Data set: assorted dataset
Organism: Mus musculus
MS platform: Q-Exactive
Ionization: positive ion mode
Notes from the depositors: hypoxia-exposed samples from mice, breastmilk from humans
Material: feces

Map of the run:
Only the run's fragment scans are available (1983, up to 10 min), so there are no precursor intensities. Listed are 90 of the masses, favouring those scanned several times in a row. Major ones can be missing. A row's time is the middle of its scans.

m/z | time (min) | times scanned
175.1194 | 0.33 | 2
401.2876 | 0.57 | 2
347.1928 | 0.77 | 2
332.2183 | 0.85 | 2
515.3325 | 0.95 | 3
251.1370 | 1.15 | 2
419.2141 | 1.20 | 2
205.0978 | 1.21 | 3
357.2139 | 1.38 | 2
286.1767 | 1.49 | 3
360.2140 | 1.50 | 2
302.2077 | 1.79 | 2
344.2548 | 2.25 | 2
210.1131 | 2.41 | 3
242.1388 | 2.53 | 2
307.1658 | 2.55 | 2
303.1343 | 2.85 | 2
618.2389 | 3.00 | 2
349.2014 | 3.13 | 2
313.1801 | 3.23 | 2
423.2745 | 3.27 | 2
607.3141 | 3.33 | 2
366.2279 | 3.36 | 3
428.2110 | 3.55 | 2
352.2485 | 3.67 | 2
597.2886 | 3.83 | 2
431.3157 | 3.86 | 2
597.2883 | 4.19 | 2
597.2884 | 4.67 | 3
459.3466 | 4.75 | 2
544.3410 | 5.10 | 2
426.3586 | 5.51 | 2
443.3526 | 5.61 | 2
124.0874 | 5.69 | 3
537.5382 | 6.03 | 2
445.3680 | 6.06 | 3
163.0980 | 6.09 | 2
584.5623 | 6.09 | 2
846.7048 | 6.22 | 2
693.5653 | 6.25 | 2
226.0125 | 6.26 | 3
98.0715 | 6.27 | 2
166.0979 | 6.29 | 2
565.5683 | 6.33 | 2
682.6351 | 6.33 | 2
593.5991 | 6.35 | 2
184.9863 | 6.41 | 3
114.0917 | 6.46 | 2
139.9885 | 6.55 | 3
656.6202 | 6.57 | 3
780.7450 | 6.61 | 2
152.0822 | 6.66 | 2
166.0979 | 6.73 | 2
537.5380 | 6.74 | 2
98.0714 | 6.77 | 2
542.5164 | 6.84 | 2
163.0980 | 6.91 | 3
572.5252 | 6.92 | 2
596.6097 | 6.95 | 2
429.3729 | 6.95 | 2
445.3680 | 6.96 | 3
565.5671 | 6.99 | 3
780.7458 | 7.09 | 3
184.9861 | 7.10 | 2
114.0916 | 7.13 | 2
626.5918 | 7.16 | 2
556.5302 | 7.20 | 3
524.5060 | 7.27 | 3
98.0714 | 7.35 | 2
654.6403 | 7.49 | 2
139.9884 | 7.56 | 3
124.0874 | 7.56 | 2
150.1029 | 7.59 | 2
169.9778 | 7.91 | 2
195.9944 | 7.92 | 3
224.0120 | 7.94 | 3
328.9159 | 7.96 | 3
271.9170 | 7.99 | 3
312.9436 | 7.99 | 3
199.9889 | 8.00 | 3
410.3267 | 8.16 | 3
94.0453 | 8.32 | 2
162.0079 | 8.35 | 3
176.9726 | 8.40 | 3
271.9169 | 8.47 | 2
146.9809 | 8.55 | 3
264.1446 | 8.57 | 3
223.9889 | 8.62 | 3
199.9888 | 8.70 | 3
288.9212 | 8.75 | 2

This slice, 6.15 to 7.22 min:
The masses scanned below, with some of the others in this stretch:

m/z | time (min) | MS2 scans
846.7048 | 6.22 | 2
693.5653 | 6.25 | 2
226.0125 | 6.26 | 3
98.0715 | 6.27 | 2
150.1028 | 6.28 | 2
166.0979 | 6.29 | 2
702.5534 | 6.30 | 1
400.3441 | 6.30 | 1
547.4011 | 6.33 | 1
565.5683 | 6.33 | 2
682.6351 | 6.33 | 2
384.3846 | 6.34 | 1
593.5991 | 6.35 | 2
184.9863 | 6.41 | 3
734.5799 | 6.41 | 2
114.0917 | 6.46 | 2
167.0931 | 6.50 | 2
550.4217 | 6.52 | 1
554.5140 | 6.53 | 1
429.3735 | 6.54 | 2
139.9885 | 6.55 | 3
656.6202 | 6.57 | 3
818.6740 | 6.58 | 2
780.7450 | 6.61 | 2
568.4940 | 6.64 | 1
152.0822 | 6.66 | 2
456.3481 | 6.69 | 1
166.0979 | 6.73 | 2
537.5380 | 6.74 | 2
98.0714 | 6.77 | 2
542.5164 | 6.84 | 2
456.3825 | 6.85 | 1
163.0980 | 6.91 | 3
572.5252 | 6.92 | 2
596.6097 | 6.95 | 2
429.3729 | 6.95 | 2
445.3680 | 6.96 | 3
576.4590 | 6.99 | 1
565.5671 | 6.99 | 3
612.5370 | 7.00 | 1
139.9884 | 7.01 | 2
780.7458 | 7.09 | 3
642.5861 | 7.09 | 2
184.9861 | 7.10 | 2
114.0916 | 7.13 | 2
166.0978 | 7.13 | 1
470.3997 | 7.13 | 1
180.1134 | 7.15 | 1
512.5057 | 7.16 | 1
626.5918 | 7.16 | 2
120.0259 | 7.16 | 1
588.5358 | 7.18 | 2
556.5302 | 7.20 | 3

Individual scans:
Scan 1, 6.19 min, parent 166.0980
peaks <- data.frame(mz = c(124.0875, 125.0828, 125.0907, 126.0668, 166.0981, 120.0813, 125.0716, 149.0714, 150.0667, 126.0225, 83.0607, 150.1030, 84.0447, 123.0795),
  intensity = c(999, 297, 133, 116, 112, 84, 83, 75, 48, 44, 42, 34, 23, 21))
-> Composition C8H12N3O+; not identified further.
Assigned peaks: 83.0607 C4H7N2+ loss of C4H5NO; 124.0875 C6H10N3+ loss of C2H2O; 125.0716 C6H9N2O+ loss of C2H3N; 126.0668 C5H8N3O+ loss of C3H4; 149.0714 C8H9N2O+ loss of NH3; 150.0667 C7H8N3O+ loss of CH4; 166.0981 C8H12N3O+ (precursor)

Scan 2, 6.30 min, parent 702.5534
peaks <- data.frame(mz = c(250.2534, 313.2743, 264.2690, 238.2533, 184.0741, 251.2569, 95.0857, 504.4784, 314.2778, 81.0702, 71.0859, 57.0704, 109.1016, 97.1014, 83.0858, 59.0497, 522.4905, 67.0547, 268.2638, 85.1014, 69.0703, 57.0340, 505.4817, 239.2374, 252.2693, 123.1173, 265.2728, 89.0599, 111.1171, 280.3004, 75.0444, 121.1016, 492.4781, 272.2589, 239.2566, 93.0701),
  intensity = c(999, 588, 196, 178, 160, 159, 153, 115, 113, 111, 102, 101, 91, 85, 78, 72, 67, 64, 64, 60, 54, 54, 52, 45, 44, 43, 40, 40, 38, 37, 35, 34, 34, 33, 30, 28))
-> [M+H]+ of HexCer 33:1;O3, C39H75NO9.
Assigned peaks: 57.0340 C3H5O+; 57.0704 C4H9+; 59.0497 C3H7O+; 67.0547 C5H7+; 69.0703 C5H9+; 71.0859 C5H11+; 81.0702 C6H9+; 83.0858 C6H11+; 85.1014 C6H13+; 95.0857 C7H11+; 97.1014 C7H13+; 109.1016 C8H13+; 123.1173 C9H15+; 238.2533 C16H32N+; 239.2374 C16H31O+; 250.2534 C17H32N+; 252.2693 C17H34N+; 264.2690 C18H34N+; 268.2638 C17H34NO+; 313.2743 C19H37O3+; 504.4784 C33H62NO2+; 522.4905 C33H64NO3+

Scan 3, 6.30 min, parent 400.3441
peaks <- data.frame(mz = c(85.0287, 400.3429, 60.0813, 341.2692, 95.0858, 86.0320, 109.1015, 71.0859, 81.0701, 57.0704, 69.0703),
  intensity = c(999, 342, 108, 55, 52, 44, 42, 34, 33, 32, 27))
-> Composition C23H46NO4+; not identified further. Class: Fatty Acyls.
Assigned peaks: 60.0813 C3H10N+; 85.0287 C4H5O2+; 95.0858 C7H11+; 109.1015 C8H13+; 341.2692 C20H37O4+ loss of C3H9N; 400.3429 C23H46NO4+ (precursor)

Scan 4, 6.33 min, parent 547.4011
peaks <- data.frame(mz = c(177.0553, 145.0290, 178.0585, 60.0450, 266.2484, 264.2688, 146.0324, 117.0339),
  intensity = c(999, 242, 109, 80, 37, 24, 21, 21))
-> Composition C33H55O6+; not identified further. Class: Cinnamic acids and derivatives.
Assigned peaks: 145.0290 C9H5O2+; 177.0553 C10H9O3+

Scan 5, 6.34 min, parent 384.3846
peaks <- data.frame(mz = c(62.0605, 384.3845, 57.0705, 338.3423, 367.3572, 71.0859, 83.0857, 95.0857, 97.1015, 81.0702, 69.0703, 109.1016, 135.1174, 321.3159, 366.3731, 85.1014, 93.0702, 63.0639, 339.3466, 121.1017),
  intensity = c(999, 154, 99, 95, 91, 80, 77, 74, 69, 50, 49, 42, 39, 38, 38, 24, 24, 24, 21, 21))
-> Level 3: NAE 22:0 | C24H49NO2 | [M+H]+.
Assigned peaks: 57.0705 C4H9+; 62.0605 C2H8NO+; 69.0703 C5H9+; 71.0859 C5H11+; 81.0702 C6H9+; 83.0857 C6H11+; 95.0857 C7H11+; 97.1015 C7H13+; 109.1016 C8H13+; 338.3423 C22H44NO+ loss of C2H6O; 367.3572 C24H47O2+ loss of NH3; 384.3845 C24H50NO2+ (precursor)

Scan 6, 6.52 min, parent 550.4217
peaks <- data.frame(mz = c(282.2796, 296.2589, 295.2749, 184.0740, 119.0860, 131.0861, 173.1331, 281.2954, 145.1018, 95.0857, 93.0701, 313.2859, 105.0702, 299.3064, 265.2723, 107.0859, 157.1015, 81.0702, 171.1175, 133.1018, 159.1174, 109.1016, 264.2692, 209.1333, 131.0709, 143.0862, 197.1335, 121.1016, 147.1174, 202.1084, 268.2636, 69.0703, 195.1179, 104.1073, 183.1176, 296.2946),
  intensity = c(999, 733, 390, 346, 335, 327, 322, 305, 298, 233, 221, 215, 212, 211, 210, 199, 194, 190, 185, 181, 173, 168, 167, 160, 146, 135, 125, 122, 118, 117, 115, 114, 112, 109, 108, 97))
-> Low-mass fragments fit 173.1331 C13H17+, 171.1175 C13H15+, 159.1174 C12H15+, 157.1015 C12H13+, 147.1174 C11H15+, 145.1018 C11H13+, 143.0862 C11H11+, 133.1018 C10H13+, 131.0861 C10H11+, 131.0709 C6H11O3+, 121.1016 C9H13+, 119.0860 C9H11+, 109.1016 C8H13+, 107.0859 C8H11+, 105.0702 C8H9+, 104.1073 C5H14NO+, 95.0857 C7H11+, 93.0701 C7H9+, 81.0702 C6H9+, 69.0703 C5H9+. Candidate ion formulas, none certain: C31H56N3O5+, score 0.42. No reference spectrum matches.

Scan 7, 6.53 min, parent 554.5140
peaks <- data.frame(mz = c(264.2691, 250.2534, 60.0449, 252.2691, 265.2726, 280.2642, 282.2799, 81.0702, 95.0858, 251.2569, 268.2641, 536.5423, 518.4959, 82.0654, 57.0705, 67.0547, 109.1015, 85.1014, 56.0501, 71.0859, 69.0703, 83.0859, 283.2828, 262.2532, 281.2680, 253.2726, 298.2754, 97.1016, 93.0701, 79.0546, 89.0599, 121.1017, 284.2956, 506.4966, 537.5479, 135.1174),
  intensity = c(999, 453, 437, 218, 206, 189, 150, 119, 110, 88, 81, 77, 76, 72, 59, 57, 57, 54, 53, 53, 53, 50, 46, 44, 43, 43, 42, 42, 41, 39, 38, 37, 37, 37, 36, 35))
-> Composition C34H68NO4+; not identified further.
Assigned peaks: 56.0501 C3H6N+; 57.0705 C4H9+; 60.0449 C2H6NO+; 67.0547 C5H7+; 69.0703 C5H9+; 71.0859 C5H11+; 81.0702 C6H9+; 82.0654 C5H8N+; 83.0859 C6H11+; 85.1014 C6H13+; 93.0701 C7H9+; 95.0858 C7H11+; 97.1016 C7H13+; 109.1015 C8H13+; 250.2534 C17H32N+; 252.2691 C17H34N+; 262.2532 C18H32N+; 264.2691 C18H34N+; 268.2641 C17H34NO+; 280.2642 C18H34NO+; 282.2799 C18H36NO+; 298.2754 C18H36NO2+; 518.4959 C34H64NO2+ loss of 2 H2O

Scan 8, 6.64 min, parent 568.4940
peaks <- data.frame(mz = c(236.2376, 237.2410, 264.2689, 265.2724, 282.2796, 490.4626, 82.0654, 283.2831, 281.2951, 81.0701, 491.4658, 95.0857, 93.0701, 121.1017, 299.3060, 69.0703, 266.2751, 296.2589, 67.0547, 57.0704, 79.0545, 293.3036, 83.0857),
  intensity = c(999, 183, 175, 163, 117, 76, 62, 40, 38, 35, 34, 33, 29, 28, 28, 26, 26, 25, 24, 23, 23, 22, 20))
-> Ion formula probably C34H66NO5+.
Assigned peaks: 82.0654 C5H8N+; 236.2376 C16H30N+; 264.2689 C18H34N+; 282.2796 C18H36NO+; 490.4626 C32H60NO2+ loss of C2H6O3

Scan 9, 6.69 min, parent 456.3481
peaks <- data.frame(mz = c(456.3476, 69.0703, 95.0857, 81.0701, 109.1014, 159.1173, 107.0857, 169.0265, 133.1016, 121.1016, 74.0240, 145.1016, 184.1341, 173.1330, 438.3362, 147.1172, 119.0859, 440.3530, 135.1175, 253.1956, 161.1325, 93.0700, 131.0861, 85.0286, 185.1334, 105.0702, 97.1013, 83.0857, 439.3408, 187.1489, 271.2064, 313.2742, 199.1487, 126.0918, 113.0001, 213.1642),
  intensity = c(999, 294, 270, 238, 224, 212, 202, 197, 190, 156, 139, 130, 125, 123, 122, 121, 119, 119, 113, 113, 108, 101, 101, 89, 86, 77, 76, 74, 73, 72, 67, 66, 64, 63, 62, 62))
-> Composition C29H46NO3+; not identified further. Class: Steroids and steroid derivatives.
Assigned peaks: 69.0703 C5H9+; 74.0240 C2H4NO2+; 81.0701 C6H9+; 83.0857 C6H11+; 85.0286 C4H5O2+; 93.0700 C7H9+; 95.0857 C7H11+; 97.1013 C7H13+; 105.0702 C8H9+; 107.0857 C8H11+; 109.1014 C8H13+; 119.0859 C9H11+; 121.1016 C9H13+; 126.0918 C7H12NO+; 131.0861 C10H11+; 133.1016 C10H13+; 135.1175 C10H15+; 145.1016 C11H13+; 147.1172 C11H15+; 159.1173 C12H15+; 161.1325 C12H17+; 173.1330 C13H17+; 184.1341 C10H18NO2+; 185.1334 C14H17+; 187.1489 C14H19+; 199.1487 C15H19+; 213.1642 C16H21+; 253.1956 C19H25+; 271.2064 C19H27O+; 313.2742 C19H37O3+; 438.3362 C29H44NO2+ loss of H2O; 456.3476 C29H46NO3+ (precursor)

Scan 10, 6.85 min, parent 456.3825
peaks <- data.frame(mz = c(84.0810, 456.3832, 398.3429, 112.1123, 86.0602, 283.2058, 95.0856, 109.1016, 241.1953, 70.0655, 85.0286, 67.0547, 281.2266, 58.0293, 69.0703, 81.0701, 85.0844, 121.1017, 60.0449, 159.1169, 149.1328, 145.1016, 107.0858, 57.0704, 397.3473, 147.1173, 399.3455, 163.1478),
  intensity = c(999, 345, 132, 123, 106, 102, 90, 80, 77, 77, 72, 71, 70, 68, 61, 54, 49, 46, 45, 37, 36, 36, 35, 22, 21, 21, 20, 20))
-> Candidate ion formulas, none certain: C30H50NO2+, score 0.50. If right, neutral C30H49NO2, [M+H]+. Under C30H50NO2+: peaks explained: 398.3429 C27H44NO+, 283.2058 C20H27O+, 281.2266 C21H29+, 241.1953 C18H25+, 121.1017 C9H13+, 112.1123 C7H14N+, 109.1016 C8H13+, 95.0856 C7H11+, 86.0602 C4H8NO+, 85.0286 C4H5O2+, 84.0810 C5H10N+, 81.0701 C6H9+, 70.0655 C4H8N+, 69.0703 C5H9+, 67.0547 C5H7+, 60.0449 C2H6NO+, 58.0293 C2H4NO+. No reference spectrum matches.

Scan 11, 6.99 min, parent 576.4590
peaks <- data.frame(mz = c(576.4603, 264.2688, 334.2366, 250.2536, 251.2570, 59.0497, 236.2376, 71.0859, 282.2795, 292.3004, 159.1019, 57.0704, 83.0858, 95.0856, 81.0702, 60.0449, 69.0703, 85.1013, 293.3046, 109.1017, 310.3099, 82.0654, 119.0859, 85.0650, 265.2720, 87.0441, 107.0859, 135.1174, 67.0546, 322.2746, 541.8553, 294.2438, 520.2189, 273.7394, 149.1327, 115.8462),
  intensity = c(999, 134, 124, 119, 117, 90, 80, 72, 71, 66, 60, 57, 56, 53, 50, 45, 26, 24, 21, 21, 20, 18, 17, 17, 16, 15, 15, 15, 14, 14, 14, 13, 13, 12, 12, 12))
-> Ion C33H63NNaO5+, likely [M+Na]+ of C33H63NO5; structure open.
Assigned peaks: 57.0704 C4H9+; 59.0497 C3H7O+; 60.0449 C2H6NO+; 67.0546 C5H7+; 69.0703 C5H9+; 71.0859 C5H11+; 81.0702 C6H9+; 82.0654 C5H8N+; 83.0858 C6H11+; 85.0650 C5H9O+; 85.1013 C6H13+; 87.0441 C4H7O2+; 95.0856 C7H11+; 107.0859 C8H11+; 109.1017 C8H13+; 119.0859 C9H11+; 135.1174 C10H15+; 149.1327 C11H17+; 159.1019 C8H15O3+; 236.2376 C16H30N+; 250.2536 C17H32N+; 264.2688 C18H34N+; 282.2795 C18H36NO+; 292.3004 C20H38N+; 294.2438 C18H32NO2+; 322.2746 C20H36NO2+; 334.2366 C18H33NNaO3+; 576.4603 C33H63NNaO5+ (precursor)

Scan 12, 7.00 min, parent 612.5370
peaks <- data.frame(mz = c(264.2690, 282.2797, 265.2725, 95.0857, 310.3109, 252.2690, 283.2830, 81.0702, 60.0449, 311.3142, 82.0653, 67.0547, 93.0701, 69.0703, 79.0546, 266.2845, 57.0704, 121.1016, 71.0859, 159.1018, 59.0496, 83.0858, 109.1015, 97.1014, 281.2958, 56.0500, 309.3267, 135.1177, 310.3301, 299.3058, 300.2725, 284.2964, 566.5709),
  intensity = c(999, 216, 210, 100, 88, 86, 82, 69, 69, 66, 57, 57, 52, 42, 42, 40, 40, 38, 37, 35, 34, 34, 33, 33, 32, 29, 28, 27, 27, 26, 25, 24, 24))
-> Formula only (level 4): C40H69NO3, [M+H]+.
Assigned peaks: 60.0449 C2H6NO+; 67.0547 C5H7+; 69.0703 C5H9+; 79.0546 C6H7+; 81.0702 C6H9+; 82.0653 C5H8N+; 93.0701 C7H9+; 95.0857 C7H11+; 252.2690 C17H34N+; 264.2690 C18H34N+; 282.2797 C18H36NO+; 310.3109 C20H40NO+

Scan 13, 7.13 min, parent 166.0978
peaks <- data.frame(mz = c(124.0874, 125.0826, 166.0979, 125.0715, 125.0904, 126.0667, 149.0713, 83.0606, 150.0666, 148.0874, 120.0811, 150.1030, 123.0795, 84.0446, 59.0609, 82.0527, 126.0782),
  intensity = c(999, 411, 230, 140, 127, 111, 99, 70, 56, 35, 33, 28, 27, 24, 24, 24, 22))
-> Ion C8H12N3O+, likely [M+H]+ of C8H11N3O; structure open.
Possible structures for C8H11N3O [M+H]+ (probability): N-(2,5-dimethylpyrimidin-4-yl)acetamide, CC(=O)Nc1nc(C)ncc1C (in silico), p=9%; CC(=O)Nc1cnc(C)nc1C (in silico), p=4%; CC(=O)Nc1nc(C)cnc1C (in silico), p=4%; other, p=83%
Assigned peaks: 83.0606 C4H7N2+ loss of C4H5NO; 124.0874 C6H10N3+ loss of C2H2O; 125.0715 C6H9N2O+ loss of C2H3N; 126.0667 C5H8N3O+ loss of C3H4; 149.0713 C8H9N2O+ loss of NH3; 150.0666 C7H8N3O+ loss of CH4; 166.0979 C8H12N3O+ (precursor)

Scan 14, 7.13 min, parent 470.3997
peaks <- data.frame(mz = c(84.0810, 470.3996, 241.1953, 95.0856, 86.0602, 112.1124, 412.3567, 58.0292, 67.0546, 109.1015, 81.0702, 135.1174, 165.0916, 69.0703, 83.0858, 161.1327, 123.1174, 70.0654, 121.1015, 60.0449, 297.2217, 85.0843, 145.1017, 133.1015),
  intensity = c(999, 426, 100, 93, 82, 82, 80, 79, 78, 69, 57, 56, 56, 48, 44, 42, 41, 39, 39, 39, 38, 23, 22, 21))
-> Ion formula probably C31H52NO2+.
Possible structures for C31H51NO2 [M+H]+ (probability): CC(=O)OC1CCC2(C)C(CC=C3C2CCC2(C)C3CCC2C(C)CC2NCCC2C(C)C)C1 (in silico), p=10%; CCC(C(C)C)C1NC1C(C)C1CCC2C3CC=C4CC(OC(C)=O)CCC4(C)C3CCC12C, p=8%; other, p=82%
Assigned peaks: 58.0292 C2H4NO+; 67.0546 C5H7+; 69.0703 C5H9+; 81.0702 C6H9+; 83.0858 C6H11+; 84.0810 C5H10N+; 86.0602 C4H8NO+; 95.0856 C7H11+; 109.1015 C8H13+; 112.1124 C7H14N+; 123.1174 C9H15+; 135.1174 C10H15+; 161.1327 C12H17+; 165.0916 C10H13O2+; 241.1953 C18H25+; 470.3996 C31H52NO2+ (precursor)

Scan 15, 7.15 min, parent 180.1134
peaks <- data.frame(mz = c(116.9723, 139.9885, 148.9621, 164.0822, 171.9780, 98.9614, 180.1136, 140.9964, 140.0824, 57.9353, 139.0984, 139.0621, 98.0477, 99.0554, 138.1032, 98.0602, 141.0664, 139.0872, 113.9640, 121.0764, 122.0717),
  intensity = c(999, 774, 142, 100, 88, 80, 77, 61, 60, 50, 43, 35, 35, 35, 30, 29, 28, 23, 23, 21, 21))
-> Ion formula probably C9H14N3O+. Another ion of the same compound would help confirm this. Much of the strong signal is not assigned to this ion.

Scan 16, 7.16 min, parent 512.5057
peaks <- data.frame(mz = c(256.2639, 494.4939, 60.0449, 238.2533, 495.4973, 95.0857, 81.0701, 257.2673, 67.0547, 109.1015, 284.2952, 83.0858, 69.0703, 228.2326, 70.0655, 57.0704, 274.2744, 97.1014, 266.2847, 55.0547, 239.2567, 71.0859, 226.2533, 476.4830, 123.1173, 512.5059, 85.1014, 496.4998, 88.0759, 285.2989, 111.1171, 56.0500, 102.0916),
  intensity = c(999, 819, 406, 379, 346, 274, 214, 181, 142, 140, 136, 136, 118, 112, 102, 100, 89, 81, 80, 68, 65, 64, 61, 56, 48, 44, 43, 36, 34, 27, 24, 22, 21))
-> A weak lead: Cer 32:0;O2, C32H65NO3, [M+H]+.
Assigned peaks: 55.0547 C4H7+; 57.0704 C4H9+; 60.0449 C2H6NO+; 67.0547 C5H7+; 69.0703 C5H9+; 70.0655 C4H8N+; 71.0859 C5H11+; 81.0701 C6H9+; 83.0858 C6H11+; 85.1014 C6H13+; 95.0857 C7H11+; 97.1014 C7H13+; 109.1015 C8H13+; 123.1173 C9H15+; 226.2533 C15H32N+; 228.2326 C14H30NO+; 238.2533 C16H32N+; 256.2639 C16H34NO+; 266.2847 C18H36N+; 274.2744 C16H36NO2+; 284.2952 C18H38NO+; 476.4830 C32H62NO+ loss of 2 H2O; 494.4939 C32H64NO2+ loss of H2O; 512.5059 C32H66NO3+ (precursor)

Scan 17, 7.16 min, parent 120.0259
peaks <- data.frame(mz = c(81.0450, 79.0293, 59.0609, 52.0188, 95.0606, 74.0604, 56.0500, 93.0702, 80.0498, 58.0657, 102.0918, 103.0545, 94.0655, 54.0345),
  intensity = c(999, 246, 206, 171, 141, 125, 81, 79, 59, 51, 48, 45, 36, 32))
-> No confident formula. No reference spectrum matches.

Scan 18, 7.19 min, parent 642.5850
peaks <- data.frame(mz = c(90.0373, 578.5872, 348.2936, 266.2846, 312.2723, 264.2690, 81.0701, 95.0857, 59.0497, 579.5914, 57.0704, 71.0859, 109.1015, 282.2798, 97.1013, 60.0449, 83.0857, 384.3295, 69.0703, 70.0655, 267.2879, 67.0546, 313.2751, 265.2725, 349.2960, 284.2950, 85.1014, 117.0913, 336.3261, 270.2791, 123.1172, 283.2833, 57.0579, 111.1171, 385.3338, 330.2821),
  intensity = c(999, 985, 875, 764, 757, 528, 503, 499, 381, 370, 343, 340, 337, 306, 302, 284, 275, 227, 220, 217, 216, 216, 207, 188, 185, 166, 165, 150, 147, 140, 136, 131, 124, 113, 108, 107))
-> Ion C39H80NO3S+, likely [M+H]+ of C39H79NO3S; structure open.
Assigned peaks: 57.0704 C4H9+; 59.0497 C3H7O+; 60.0449 C2H6NO+; 67.0546 C5H7+; 69.0703 C5H9+; 70.0655 C4H8N+; 71.0859 C5H11+; 81.0701 C6H9+; 83.0857 C6H11+; 85.1014 C6H13+; 90.0373 C3H8NS+; 95.0857 C7H11+; 97.1013 C7H13+; 109.1015 C8H13+; 111.1171 C8H15+; 117.0913 C6H13O2+; 123.1172 C9H15+; 264.2690 C18H34N+; 266.2846 C18H36N+; 270.2791 C17H36NO+; 282.2798 C18H36NO+; 284.2950 C18H38NO+; 312.2723 C19H38NS+; 330.2821 C19H40NOS+; 336.3261 C22H42NO+; 348.2936 C19H42NO2S+; 384.3295 C23H46NOS+; 578.5872 C38H76NO2+ loss of CH4OS

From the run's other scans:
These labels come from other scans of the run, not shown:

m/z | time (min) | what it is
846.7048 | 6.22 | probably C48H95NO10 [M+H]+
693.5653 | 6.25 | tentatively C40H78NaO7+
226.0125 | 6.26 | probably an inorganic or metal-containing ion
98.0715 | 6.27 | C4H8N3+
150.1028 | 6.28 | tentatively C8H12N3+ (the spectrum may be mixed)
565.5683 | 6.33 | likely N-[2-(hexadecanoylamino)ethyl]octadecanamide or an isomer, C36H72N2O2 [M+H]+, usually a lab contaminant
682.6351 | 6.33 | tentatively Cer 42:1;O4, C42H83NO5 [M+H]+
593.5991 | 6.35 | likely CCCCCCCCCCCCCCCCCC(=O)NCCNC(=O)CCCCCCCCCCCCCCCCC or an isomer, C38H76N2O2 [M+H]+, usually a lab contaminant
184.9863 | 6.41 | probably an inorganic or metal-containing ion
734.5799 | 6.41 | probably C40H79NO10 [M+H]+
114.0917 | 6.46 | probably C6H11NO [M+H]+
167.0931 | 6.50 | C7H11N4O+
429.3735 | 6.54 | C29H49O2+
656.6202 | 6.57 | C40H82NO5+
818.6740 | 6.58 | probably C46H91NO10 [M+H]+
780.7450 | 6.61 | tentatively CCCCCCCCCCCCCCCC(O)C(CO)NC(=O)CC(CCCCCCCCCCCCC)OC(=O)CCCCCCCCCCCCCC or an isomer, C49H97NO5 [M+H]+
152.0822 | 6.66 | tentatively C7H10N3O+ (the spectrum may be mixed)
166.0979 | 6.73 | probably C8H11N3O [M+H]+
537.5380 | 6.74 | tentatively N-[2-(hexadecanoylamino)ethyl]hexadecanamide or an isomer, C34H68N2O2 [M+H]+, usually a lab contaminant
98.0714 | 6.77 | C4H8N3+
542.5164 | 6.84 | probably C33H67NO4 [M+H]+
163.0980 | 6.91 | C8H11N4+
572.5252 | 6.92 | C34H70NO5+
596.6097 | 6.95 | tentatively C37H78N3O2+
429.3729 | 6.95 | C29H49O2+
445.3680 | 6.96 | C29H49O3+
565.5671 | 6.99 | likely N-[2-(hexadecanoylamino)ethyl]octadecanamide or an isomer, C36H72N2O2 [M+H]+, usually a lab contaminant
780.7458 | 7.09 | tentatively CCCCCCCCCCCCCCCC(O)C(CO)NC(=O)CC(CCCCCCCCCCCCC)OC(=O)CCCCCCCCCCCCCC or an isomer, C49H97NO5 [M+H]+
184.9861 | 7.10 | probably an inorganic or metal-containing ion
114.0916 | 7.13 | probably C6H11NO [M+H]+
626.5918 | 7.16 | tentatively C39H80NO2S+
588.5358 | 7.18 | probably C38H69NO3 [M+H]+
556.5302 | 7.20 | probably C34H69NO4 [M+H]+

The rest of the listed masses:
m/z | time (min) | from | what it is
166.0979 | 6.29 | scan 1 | C8H12N3O+
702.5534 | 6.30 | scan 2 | HexCer 33:1;O3, C39H75NO9 [M+H]+
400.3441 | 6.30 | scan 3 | C23H46NO4+
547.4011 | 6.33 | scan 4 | C33H55O6+
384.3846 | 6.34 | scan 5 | NAE 22:0, C24H49NO2 [M+H]+
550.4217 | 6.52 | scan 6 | unknown
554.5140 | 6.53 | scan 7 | C34H68NO4+
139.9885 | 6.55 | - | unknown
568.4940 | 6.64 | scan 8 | tentatively C34H66NO5+
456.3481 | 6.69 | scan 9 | C29H46NO3+
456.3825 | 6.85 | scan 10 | unknown
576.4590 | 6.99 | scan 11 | probably C33H63NO5 [M+Na]+
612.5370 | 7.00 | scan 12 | probably C40H69NO3 [M+H]+
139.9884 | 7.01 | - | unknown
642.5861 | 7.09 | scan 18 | probably C39H79NO3S [M+H]+
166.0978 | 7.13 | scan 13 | probably C8H11N3O [M+H]+
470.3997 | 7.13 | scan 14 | tentatively C31H52NO2+
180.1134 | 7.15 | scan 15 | tentatively C9H14N3O+ (the spectrum may be mixed)
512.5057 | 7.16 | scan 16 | tentatively Cer 32:0;O2, C32H65NO3 [M+H]+
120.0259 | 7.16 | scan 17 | unknown